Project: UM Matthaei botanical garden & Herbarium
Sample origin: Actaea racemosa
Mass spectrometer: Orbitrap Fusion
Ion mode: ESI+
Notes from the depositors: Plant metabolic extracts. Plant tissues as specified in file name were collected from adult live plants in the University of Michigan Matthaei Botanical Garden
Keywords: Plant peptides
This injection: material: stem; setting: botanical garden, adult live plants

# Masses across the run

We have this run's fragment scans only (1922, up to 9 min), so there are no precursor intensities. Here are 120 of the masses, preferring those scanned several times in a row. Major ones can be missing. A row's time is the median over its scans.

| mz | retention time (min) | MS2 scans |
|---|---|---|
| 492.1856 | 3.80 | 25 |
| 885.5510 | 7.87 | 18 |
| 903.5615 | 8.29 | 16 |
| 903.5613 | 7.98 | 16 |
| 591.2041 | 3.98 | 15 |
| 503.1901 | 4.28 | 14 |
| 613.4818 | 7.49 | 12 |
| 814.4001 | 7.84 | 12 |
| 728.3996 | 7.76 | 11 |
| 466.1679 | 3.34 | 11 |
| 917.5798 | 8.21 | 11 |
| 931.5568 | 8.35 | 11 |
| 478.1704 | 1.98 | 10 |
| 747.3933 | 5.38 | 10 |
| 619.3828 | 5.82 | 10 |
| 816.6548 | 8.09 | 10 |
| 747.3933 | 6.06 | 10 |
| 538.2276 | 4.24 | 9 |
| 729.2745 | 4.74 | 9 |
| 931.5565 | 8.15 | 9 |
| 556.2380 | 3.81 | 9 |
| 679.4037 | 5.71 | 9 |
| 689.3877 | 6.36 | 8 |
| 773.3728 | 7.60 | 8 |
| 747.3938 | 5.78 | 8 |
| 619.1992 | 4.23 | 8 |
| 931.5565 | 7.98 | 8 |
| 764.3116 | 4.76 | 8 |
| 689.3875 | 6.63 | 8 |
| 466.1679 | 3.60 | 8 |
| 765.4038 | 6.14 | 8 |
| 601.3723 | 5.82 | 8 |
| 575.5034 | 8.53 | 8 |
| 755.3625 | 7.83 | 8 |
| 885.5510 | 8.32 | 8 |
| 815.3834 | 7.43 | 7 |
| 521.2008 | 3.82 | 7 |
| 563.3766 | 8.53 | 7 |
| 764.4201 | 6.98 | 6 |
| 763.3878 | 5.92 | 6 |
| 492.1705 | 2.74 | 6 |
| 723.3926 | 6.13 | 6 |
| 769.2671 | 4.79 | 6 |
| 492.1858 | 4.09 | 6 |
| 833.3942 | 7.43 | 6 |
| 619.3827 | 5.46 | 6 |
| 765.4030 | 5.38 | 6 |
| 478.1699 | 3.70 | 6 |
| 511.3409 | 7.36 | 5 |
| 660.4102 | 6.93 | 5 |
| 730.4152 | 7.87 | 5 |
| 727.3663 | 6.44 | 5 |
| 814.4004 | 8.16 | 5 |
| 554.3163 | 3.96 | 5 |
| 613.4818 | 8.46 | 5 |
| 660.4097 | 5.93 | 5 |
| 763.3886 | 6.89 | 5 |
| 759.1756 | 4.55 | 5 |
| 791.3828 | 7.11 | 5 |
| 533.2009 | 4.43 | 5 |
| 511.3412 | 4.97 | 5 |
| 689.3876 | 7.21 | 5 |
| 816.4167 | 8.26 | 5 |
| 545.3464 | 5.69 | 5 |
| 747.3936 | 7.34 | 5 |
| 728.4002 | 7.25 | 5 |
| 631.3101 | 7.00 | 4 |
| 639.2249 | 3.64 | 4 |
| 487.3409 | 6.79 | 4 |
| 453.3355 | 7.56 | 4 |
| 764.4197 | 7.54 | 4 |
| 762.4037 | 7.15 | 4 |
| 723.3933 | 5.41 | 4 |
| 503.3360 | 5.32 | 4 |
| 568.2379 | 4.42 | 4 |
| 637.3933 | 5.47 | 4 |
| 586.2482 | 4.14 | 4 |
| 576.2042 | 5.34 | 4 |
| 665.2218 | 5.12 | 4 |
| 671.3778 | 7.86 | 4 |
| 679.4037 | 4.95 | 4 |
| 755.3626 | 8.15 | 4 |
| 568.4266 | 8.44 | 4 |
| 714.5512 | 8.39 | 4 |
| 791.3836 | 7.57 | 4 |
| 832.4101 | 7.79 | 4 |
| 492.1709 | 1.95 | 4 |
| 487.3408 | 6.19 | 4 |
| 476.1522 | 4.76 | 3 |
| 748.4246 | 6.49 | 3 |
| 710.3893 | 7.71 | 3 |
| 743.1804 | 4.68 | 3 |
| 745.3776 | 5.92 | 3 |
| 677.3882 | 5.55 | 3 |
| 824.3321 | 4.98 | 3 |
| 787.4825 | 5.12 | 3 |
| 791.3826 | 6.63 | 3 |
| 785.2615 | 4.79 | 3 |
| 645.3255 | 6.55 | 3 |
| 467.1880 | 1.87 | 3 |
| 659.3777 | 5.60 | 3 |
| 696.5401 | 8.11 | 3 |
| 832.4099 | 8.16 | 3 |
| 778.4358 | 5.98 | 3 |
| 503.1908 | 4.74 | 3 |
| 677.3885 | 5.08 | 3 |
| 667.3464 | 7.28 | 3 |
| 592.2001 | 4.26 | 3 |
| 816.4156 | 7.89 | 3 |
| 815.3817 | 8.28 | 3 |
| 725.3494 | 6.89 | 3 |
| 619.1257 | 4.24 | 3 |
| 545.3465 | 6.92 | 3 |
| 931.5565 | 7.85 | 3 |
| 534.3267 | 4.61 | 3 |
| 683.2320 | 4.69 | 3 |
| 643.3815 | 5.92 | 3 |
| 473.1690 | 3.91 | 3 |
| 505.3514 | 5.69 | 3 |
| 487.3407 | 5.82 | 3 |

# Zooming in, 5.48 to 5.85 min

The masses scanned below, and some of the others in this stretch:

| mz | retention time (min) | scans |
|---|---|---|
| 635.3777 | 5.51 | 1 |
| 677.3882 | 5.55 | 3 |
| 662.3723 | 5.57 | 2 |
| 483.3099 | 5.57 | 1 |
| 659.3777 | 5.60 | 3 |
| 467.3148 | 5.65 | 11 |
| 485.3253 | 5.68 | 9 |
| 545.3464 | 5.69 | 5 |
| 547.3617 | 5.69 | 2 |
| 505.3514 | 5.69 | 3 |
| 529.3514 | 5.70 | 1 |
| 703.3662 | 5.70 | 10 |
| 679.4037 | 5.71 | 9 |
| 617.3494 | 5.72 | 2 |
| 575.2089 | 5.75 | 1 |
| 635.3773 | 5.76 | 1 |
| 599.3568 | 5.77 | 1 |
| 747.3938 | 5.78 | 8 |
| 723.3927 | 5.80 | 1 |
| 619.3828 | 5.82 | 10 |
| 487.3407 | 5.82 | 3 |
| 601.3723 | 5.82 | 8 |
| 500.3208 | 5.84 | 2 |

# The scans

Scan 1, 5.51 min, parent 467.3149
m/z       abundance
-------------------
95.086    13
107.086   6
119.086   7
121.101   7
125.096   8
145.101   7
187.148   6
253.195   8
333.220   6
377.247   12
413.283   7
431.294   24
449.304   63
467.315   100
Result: The ion is C30H43O4+.
Annotated peaks: 467.315: precursor; 449.304: C30H41O3+ (loss of H2O); 431.294: C30H39O2+ (loss of 2 H2O); 413.283: C30H37O+ (loss of 3 H2O); 377.247: C26H33O2+ (loss of C4H10O2); 333.220: C24H29O+; 253.195: C19H25+; 187.148: C14H19+; 145.101: C11H13+; 119.086: C9H11+; 107.086: C8H11+; 95.086: C7H11+

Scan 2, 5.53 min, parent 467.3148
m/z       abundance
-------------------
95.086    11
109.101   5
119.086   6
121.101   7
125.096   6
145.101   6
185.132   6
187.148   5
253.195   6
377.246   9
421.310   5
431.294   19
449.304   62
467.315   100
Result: The ion is C30H43O4+.
Annotated peaks: 467.315: precursor; 449.304: C30H41O3+ (loss of H2O); 431.294: C30H39O2+ (loss of 2 H2O); 421.310: C29H41O2+ (loss of CH2O2); 377.246: C26H33O2+ (loss of C4H10O2); 253.195: C19H25+; 187.148: C14H19+; 185.132: C14H17+; 145.101: C11H13+; 119.086: C9H11+; 109.101: C8H13+; 95.086: C7H11+

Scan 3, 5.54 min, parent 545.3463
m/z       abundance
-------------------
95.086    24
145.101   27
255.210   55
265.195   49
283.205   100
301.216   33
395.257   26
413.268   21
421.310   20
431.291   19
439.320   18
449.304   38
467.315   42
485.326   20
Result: The ion is C32H49O7+.
Annotated peaks: 485.326: C30H45O5+ (loss of C2H4O2); 467.315: C30H43O4+ (loss of C2H6O3); 449.304: C30H41O3+; 439.320: C29H43O3+; 421.310: C29H41O2+; 413.268: C26H37O4+; 395.257: C26H35O3+; 301.216: C20H29O2+; 283.205: C20H27O+; 265.195: C20H25+; 255.210: C19H27+; 145.101: C11H13+; 95.086: C7H11+

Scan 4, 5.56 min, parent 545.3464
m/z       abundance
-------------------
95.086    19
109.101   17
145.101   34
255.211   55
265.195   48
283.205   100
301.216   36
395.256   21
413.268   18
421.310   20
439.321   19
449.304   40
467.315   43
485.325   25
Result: The ion is C32H49O7+.
Annotated peaks: 485.325: C30H45O5+ (loss of C2H4O2); 467.315: C30H43O4+ (loss of C2H6O3); 449.304: C30H41O3+; 439.321: C29H43O3+; 421.310: C29H41O2+; 413.268: C26H37O4+; 301.216: C20H29O2+; 283.205: C20H27O+; 265.195: C20H25+; 255.211: C19H27+; 145.101: C11H13+; 109.101: C8H13+; 95.086: C7H11+

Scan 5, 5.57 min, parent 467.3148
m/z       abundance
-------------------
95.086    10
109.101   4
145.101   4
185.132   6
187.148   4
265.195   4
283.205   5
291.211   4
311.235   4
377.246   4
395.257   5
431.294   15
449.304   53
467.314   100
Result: The ion is C30H43O4+. May be an in-source fragment.
Annotated peaks: 467.314: precursor; 449.304: C30H41O3+ (loss of H2O); 431.294: C30H39O2+ (loss of 2 H2O); 395.257: C26H35O3+ (loss of C4H8O); 377.246: C26H33O2+ (loss of C4H10O2); 291.211: C22H27+; 283.205: C20H27O+; 265.195: C20H25+; 187.148: C14H19+; 185.132: C14H17+; 145.101: C11H13+; 109.101: C8H13+; 95.086: C7H11+

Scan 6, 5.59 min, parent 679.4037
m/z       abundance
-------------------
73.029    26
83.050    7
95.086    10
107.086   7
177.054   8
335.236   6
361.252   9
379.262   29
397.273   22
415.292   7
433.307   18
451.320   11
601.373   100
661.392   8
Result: Ion C37H59O11+, likely [M+H]+ of C37H58O11; structure open.
Annotated peaks: 661.392: C37H57O10+ (loss of H2O); 601.373: C35H53O8+ (loss of C2H6O3); 451.320: C30H43O3+; 397.273: C26H37O3+; 379.262: C26H35O2+; 361.252: C26H33O+; 335.236: C24H31O+; 177.054: C10H9O3+; 107.086: C8H11+; 95.086: C7H11+; 83.050: C5H7O+; 73.029: C3H5O2+

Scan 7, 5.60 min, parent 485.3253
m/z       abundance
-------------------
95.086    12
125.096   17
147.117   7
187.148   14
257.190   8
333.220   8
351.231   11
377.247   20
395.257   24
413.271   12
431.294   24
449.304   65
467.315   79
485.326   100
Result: The ion is C30H45O5+. May be an in-source fragment.
Annotated peaks: 485.326: precursor; 467.315: C30H43O4+ (loss of H2O); 449.304: C30H41O3+ (loss of 2 H2O); 431.294: C30H39O2+ (loss of 3 H2O); 413.271: C26H37O4+ (loss of C4H8O); 395.257: C26H35O3+ (loss of C4H10O2); 351.231: C24H31O2+; 257.190: C18H25O+; 187.148: C14H19+; 147.117: C11H15+; 95.086: C7H11+

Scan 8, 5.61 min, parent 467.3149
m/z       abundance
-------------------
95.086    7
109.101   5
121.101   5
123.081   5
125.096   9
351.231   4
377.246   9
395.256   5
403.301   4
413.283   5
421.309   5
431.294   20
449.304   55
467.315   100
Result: The ion is C30H43O4+. May be an in-source fragment.
Annotated peaks: 467.315: precursor; 449.304: C30H41O3+ (loss of H2O); 431.294: C30H39O2+ (loss of 2 H2O); 421.309: C29H41O2+ (loss of CH2O2); 413.283: C30H37O+ (loss of 3 H2O); 403.301: C29H39O+ (loss of CH2O2 + H2O); 395.256: C26H35O3+ (loss of C4H8O); 377.246: C26H33O2+ (loss of C4H10O2); 351.231: C24H31O2+; 123.081: C8H11O+; 109.101: C8H13+; 95.086: C7H11+

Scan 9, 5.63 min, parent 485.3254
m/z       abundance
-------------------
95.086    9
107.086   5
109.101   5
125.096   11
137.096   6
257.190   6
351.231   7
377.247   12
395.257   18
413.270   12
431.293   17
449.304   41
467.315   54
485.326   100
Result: The ion is C30H45O5+. May be an in-source fragment.
Annotated peaks: 485.326: precursor; 467.315: C30H43O4+ (loss of H2O); 449.304: C30H41O3+ (loss of 2 H2O); 431.293: C30H39O2+ (loss of 3 H2O); 413.270: C26H37O4+ (loss of C4H8O); 395.257: C26H35O3+ (loss of C4H10O2); 351.231: C24H31O2+; 257.190: C18H25O+; 137.096: C9H13O+; 109.101: C8H13+; 107.086: C8H11+; 95.086: C7H11+

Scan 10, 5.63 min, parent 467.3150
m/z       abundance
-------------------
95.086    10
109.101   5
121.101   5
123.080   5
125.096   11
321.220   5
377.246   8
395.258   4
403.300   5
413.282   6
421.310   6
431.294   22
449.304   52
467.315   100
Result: The ion is C30H43O4+. May be an in-source fragment.
Annotated peaks: 467.315: precursor; 449.304: C30H41O3+ (loss of H2O); 431.294: C30H39O2+ (loss of 2 H2O); 421.310: C29H41O2+ (loss of CH2O2); 413.282: C30H37O+ (loss of 3 H2O); 403.300: C29H39O+ (loss of CH2O2 + H2O); 395.258: C26H35O3+ (loss of C4H8O); 377.246: C26H33O2+ (loss of C4H10O2); 321.220: C23H29O+; 123.080: C8H11O+; 109.101: C8H13+; 95.086: C7H11+

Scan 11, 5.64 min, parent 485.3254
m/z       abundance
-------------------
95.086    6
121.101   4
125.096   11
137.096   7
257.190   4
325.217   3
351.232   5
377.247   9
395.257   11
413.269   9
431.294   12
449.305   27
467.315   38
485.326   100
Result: The ion is C30H45O5+. May be an in-source fragment.
Annotated peaks: 485.326: precursor; 467.315: C30H43O4+ (loss of H2O); 449.305: C30H41O3+ (loss of 2 H2O); 431.294: C30H39O2+ (loss of 3 H2O); 413.269: C26H37O4+ (loss of C4H8O); 395.257: C26H35O3+ (loss of C4H10O2); 351.232: C24H31O2+; 325.217: C22H29O2+; 257.190: C18H25O+; 137.096: C9H13O+; 95.086: C7H11+

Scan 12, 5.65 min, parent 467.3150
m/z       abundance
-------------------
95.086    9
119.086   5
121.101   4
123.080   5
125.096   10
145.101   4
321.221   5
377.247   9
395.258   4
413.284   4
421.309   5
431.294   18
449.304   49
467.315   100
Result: The ion is C30H43O4+.
Annotated peaks: 467.315: precursor; 449.304: C30H41O3+ (loss of H2O); 431.294: C30H39O2+ (loss of 2 H2O); 421.309: C29H41O2+ (loss of CH2O2); 413.284: C30H37O+ (loss of 3 H2O); 395.258: C26H35O3+ (loss of C4H8O); 377.247: C26H33O2+ (loss of C4H10O2); 321.221: C23H29O+; 145.101: C11H13+; 123.080: C8H11O+; 119.086: C9H11+; 95.086: C7H11+

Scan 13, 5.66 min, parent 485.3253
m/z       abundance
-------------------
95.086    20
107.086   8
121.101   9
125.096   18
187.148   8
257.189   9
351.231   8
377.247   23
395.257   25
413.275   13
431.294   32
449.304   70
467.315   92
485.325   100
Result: The ion is C30H45O5+. May be an in-source fragment.
Annotated peaks: 485.325: precursor; 467.315: C30H43O4+ (loss of H2O); 449.304: C30H41O3+ (loss of 2 H2O); 431.294: C30H39O2+ (loss of 3 H2O); 395.257: C26H35O3+ (loss of C4H10O2); 351.231: C24H31O2+; 257.189: C18H25O+; 187.148: C14H19+; 107.086: C8H11+; 95.086: C7H11+

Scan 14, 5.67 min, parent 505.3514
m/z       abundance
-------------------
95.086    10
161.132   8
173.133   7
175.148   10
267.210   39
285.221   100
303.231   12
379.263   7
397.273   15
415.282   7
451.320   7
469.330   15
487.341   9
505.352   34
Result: The ion is C30H49O6+.
Annotated peaks: 505.352: precursor; 487.341: C30H47O5+ (loss of H2O); 469.330: C30H45O4+ (loss of 2 H2O); 451.320: C30H43O3+ (loss of 3 H2O); 303.231: C20H31O2+; 285.221: C20H29O+; 267.210: C20H27+; 175.148: C13H19+; 173.133: C13H17+; 161.132: C12H17+; 95.086: C7H11+

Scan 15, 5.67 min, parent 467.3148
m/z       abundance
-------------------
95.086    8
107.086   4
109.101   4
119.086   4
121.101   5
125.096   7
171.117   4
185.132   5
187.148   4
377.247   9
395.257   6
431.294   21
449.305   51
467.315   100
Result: The ion is C30H43O4+.
Annotated peaks: 467.315: precursor; 449.305: C30H41O3+ (loss of H2O); 431.294: C30H39O2+ (loss of 2 H2O); 395.257: C26H35O3+ (loss of C4H8O); 377.247: C26H33O2+ (loss of C4H10O2); 187.148: C14H19+; 185.132: C14H17+; 171.117: C13H15+; 119.086: C9H11+; 109.101: C8H13+; 107.086: C8H11+; 95.086: C7H11+

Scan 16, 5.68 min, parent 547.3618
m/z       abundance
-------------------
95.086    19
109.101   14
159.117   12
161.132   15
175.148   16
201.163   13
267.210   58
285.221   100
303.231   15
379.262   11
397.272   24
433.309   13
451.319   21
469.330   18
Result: The ion is C32H51O7+.
Annotated peaks: 469.330: C30H45O4+ (loss of C2H6O3); 451.319: C30H43O3+; 433.309: C30H41O2+; 397.272: C26H37O3+; 303.231: C20H31O2+; 285.221: C20H29O+; 267.210: C20H27+; 201.163: C15H21+; 175.148: C13H19+; 161.132: C12H17+; 159.117: C12H15+; 109.101: C8H13+; 95.086: C7H11+

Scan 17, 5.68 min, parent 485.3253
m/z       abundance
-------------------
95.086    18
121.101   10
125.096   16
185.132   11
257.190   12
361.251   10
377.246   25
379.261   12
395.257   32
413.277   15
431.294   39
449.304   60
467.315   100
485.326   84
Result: The ion is C30H45O5+. May be an in-source fragment.
Annotated peaks: 485.326: precursor; 467.315: C30H43O4+ (loss of H2O); 449.304: C30H41O3+ (loss of 2 H2O); 431.294: C30H39O2+ (loss of 3 H2O); 395.257: C26H35O3+ (loss of C4H10O2); 257.190: C18H25O+; 185.132: C14H17+; 95.086: C7H11+

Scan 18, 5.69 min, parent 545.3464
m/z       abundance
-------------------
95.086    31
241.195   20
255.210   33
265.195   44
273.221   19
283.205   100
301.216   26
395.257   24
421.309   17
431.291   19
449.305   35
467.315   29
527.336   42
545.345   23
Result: The ion is C32H49O7+.
Annotated peaks: 545.345: precursor; 527.336: C32H47O6+ (loss of H2O); 467.315: C30H43O4+ (loss of C2H6O3); 449.305: C30H41O3+; 421.309: C29H41O2+; 395.257: C26H35O3+; 301.216: C20H29O2+; 283.205: C20H27O+; 273.221: C19H29O+; 265.195: C20H25+; 255.210: C19H27+; 241.195: C18H25+; 95.086: C7H11+

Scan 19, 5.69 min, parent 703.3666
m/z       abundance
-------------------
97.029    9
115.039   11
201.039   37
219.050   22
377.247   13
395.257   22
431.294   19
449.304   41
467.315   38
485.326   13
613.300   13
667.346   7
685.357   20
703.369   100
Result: The ion is C36H56NaO12+. This ion alone may not settle the call.
Annotated peaks: 703.369: precursor; 685.357: C36H54NaO11+ (loss of H2O); 431.294: C28H40NaO2+; 219.050: C8H11O7+; 201.039: C8H9O6+; 115.039: C5H7O3+; 97.029: C5H5O2+

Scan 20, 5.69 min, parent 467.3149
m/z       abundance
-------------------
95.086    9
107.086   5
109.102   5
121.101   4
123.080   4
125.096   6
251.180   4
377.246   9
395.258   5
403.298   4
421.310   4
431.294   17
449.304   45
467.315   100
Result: The ion is C30H43O4+.
Annotated peaks: 467.315: precursor; 449.304: C30H41O3+ (loss of H2O); 431.294: C30H39O2+ (loss of 2 H2O); 421.310: C29H41O2+ (loss of CH2O2); 403.298: C29H39O+ (loss of CH2O2 + H2O); 395.258: C26H35O3+ (loss of C4H8O); 377.246: C26H33O2+ (loss of C4H10O2); 251.180: C19H23+; 123.080: C8H11O+; 109.102: C8H13+; 107.086: C8H11+; 95.086: C7H11+

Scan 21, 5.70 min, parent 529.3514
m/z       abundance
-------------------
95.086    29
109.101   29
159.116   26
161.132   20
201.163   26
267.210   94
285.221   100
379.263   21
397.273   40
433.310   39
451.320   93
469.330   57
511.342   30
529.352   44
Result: The ion is C32H49O6+.
Annotated peaks: 529.352: precursor; 511.342: C32H47O5+ (loss of H2O); 469.330: C30H45O4+ (loss of C2H4O2); 451.320: C30H43O3+ (loss of C2H6O3); 433.310: C30H41O2+; 397.273: C26H37O3+; 379.263: C26H35O2+; 285.221: C20H29O+; 267.210: C20H27+; 201.163: C15H21+; 161.132: C12H17+; 159.116: C12H15+; 109.101: C8H13+; 95.086: C7H11+

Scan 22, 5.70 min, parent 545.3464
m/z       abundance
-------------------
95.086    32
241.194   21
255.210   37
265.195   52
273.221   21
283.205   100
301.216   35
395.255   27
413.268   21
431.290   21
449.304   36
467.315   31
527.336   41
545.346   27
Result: The ion is C32H49O7+.
Annotated peaks: 545.346: precursor; 527.336: C32H47O6+ (loss of H2O); 467.315: C30H43O4+ (loss of C2H6O3); 449.304: C30H41O3+; 413.268: C26H37O4+; 301.216: C20H29O2+; 283.205: C20H27O+; 273.221: C19H29O+; 265.195: C20H25+; 255.210: C19H27+; 241.194: C18H25+; 95.086: C7H11+

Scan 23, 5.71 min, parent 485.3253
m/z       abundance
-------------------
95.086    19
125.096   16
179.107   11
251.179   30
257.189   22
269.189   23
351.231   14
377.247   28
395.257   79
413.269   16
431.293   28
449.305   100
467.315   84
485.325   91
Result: The ion is C30H45O5+. May be an in-source fragment.
Annotated peaks: 485.325: precursor; 467.315: C30H43O4+ (loss of H2O); 449.305: C30H41O3+ (loss of 2 H2O); 431.293: C30H39O2+ (loss of 3 H2O); 413.269: C26H37O4+ (loss of C4H8O); 395.257: C26H35O3+ (loss of C4H10O2); 351.231: C24H31O2+; 269.189: C19H25O+; 257.189: C18H25O+; 251.179: C19H23+; 179.107: C11H15O2+; 95.086: C7H11+

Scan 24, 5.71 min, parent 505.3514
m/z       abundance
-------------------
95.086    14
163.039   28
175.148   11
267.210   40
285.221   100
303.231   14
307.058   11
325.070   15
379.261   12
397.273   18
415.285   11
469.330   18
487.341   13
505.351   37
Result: The ion is C30H49O6+.
Annotated peaks: 505.351: precursor; 487.341: C30H47O5+ (loss of H2O); 469.330: C30H45O4+ (loss of 2 H2O); 415.285: C26H39O4+ (loss of C4H10O2); 303.231: C20H31O2+; 285.221: C20H29O+; 267.210: C20H27+; 175.148: C13H19+; 163.039: C9H7O3+; 95.086: C7H11+

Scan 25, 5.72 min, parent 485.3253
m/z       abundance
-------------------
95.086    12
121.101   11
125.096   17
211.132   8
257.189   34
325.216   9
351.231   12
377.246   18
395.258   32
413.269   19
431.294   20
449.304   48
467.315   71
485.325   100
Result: The ion is C30H45O5+. May be an in-source fragment.
Annotated peaks: 485.325: precursor; 467.315: C30H43O4+ (loss of H2O); 449.304: C30H41O3+ (loss of 2 H2O); 431.294: C30H39O2+ (loss of 3 H2O); 413.269: C26H37O4+ (loss of C4H8O); 395.258: C26H35O3+ (loss of C4H10O2); 351.231: C24H31O2+; 325.216: C22H29O2+; 257.189: C18H25O+; 211.132: C12H19O3+; 95.086: C7H11+

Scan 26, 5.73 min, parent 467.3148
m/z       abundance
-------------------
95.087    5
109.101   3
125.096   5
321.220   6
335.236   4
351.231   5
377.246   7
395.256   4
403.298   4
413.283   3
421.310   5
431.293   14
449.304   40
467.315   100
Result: The ion is C30H43O4+.
Annotated peaks: 467.315: precursor; 449.304: C30H41O3+ (loss of H2O); 431.293: C30H39O2+ (loss of 2 H2O); 421.310: C29H41O2+ (loss of CH2O2); 413.283: C30H37O+ (loss of 3 H2O); 403.298: C29H39O+ (loss of CH2O2 + H2O); 377.246: C26H33O2+ (loss of C4H10O2); 351.231: C24H31O2+; 335.236: C24H31O+; 321.220: C23H29O+; 109.101: C8H13+

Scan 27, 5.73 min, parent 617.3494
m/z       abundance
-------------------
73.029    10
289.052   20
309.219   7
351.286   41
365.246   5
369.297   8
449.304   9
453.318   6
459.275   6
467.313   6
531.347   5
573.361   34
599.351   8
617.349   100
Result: Ion C29H54NaO12+, likely [M+Na]+ of C29H54O12; structure open. This scan alone may not settle the call.
Annotated peaks: 617.349: precursor; 573.361: C28H54NaO10+ (loss of CO2); 459.275: C27H39O6+; 453.318: C24H46NaO6+; 369.297: C20H42NaO4+; 351.286: C20H40NaO3+; 289.052: C9H14NaO9+; 73.029: C3H5O2+

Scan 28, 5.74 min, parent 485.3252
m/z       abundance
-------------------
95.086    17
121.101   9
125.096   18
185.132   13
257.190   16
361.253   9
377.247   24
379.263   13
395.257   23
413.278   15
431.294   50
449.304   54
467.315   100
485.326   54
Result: The ion is C30H45O5+.
Annotated peaks: 485.326: precursor; 467.315: C30H43O4+ (loss of H2O); 449.304: C30H41O3+ (loss of 2 H2O); 431.294: C30H39O2+ (loss of 3 H2O); 395.257: C26H35O3+ (loss of C4H10O2); 379.263: C26H35O2+; 257.190: C18H25O+; 185.132: C14H17+; 95.086: C7H11+

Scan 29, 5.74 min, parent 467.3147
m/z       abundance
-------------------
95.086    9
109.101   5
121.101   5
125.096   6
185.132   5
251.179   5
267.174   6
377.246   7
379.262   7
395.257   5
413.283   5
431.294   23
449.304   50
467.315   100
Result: The ion is C30H43O4+.
Annotated peaks: 467.315: precursor; 449.304: C30H41O3+ (loss of H2O); 431.294: C30H39O2+ (loss of 2 H2O); 413.283: C30H37O+ (loss of 3 H2O); 395.257: C26H35O3+ (loss of C4H8O); 379.262: C26H35O2+ (loss of C4H8O2); 377.246: C26H33O2+ (loss of C4H10O2); 267.174: C19H23O+; 251.179: C19H23+; 185.132: C14H17+; 109.101: C8H13+; 95.086: C7H11+

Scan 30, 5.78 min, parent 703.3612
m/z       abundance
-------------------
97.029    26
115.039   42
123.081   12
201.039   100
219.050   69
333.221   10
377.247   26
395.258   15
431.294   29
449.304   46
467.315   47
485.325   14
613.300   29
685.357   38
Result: By mass alone: 123.081 C8H11O+, 115.039 C5H7O3+, 97.029 C5H5O2+. Formula: undetermined. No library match.

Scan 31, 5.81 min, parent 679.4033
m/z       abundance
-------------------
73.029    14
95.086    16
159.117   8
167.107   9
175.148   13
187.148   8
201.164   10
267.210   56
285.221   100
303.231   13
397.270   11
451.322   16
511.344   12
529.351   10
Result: Ion C37H59O11+, likely [M+H]+ of C37H58O11; structure open.
Annotated peaks: 529.351: C32H49O6+; 511.344: C32H47O5+; 451.322: C30H43O3+; 303.231: C20H31O2+; 285.221: C20H29O+; 267.210: C20H27+; 201.164: C15H21+; 187.148: C14H19+; 175.148: C13H19+; 167.107: C10H15O2+; 159.117: C12H15+; 95.086: C7H11+; 73.029: C3H5O2+

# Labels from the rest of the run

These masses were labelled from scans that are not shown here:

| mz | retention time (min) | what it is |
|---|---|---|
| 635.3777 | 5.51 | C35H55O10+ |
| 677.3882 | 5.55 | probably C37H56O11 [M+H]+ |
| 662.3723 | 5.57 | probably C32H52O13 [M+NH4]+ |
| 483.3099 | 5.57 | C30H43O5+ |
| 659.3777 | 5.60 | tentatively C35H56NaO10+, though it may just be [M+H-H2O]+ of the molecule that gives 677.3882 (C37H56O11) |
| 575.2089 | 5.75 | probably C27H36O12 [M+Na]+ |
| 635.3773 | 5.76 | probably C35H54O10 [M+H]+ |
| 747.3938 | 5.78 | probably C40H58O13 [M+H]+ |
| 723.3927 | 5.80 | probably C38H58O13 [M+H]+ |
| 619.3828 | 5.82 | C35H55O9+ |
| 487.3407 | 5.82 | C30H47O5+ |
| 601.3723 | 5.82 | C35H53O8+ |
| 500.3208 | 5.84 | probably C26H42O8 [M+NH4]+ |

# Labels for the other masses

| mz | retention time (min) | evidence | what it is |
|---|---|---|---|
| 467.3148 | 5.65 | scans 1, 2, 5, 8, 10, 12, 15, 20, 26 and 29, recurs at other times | C30H43O4+ (perhaps background, or a peak's tail) |
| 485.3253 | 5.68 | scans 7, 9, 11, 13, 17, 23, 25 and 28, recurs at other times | C30H45O5+ (perhaps background, or a peak's tail) |
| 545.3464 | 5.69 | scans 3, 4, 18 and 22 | C32H49O7+ |
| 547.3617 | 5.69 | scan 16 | C32H51O7+ |
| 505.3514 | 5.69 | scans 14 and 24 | C30H49O6+ |
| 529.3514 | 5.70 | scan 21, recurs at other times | C32H49O6+ (perhaps background, or a peak's tail) |
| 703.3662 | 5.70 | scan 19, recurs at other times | probably C36H56NaO12+ (perhaps background, or a peak's tail) |
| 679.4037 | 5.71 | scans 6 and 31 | probably C37H58O11 [M+H]+ |
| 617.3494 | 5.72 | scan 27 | probably C29H54O12 [M+Na]+ |
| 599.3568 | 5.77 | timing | probably [M+H-2H2O]+ of the molecule that gives 635.3773 (C35H54O10) |

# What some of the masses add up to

- At 5.76 min, 2 masses probably come from one molecule, C35H54O10: 635.3773 [M+H]+ and 599.3568 [M+H-2H2O]+.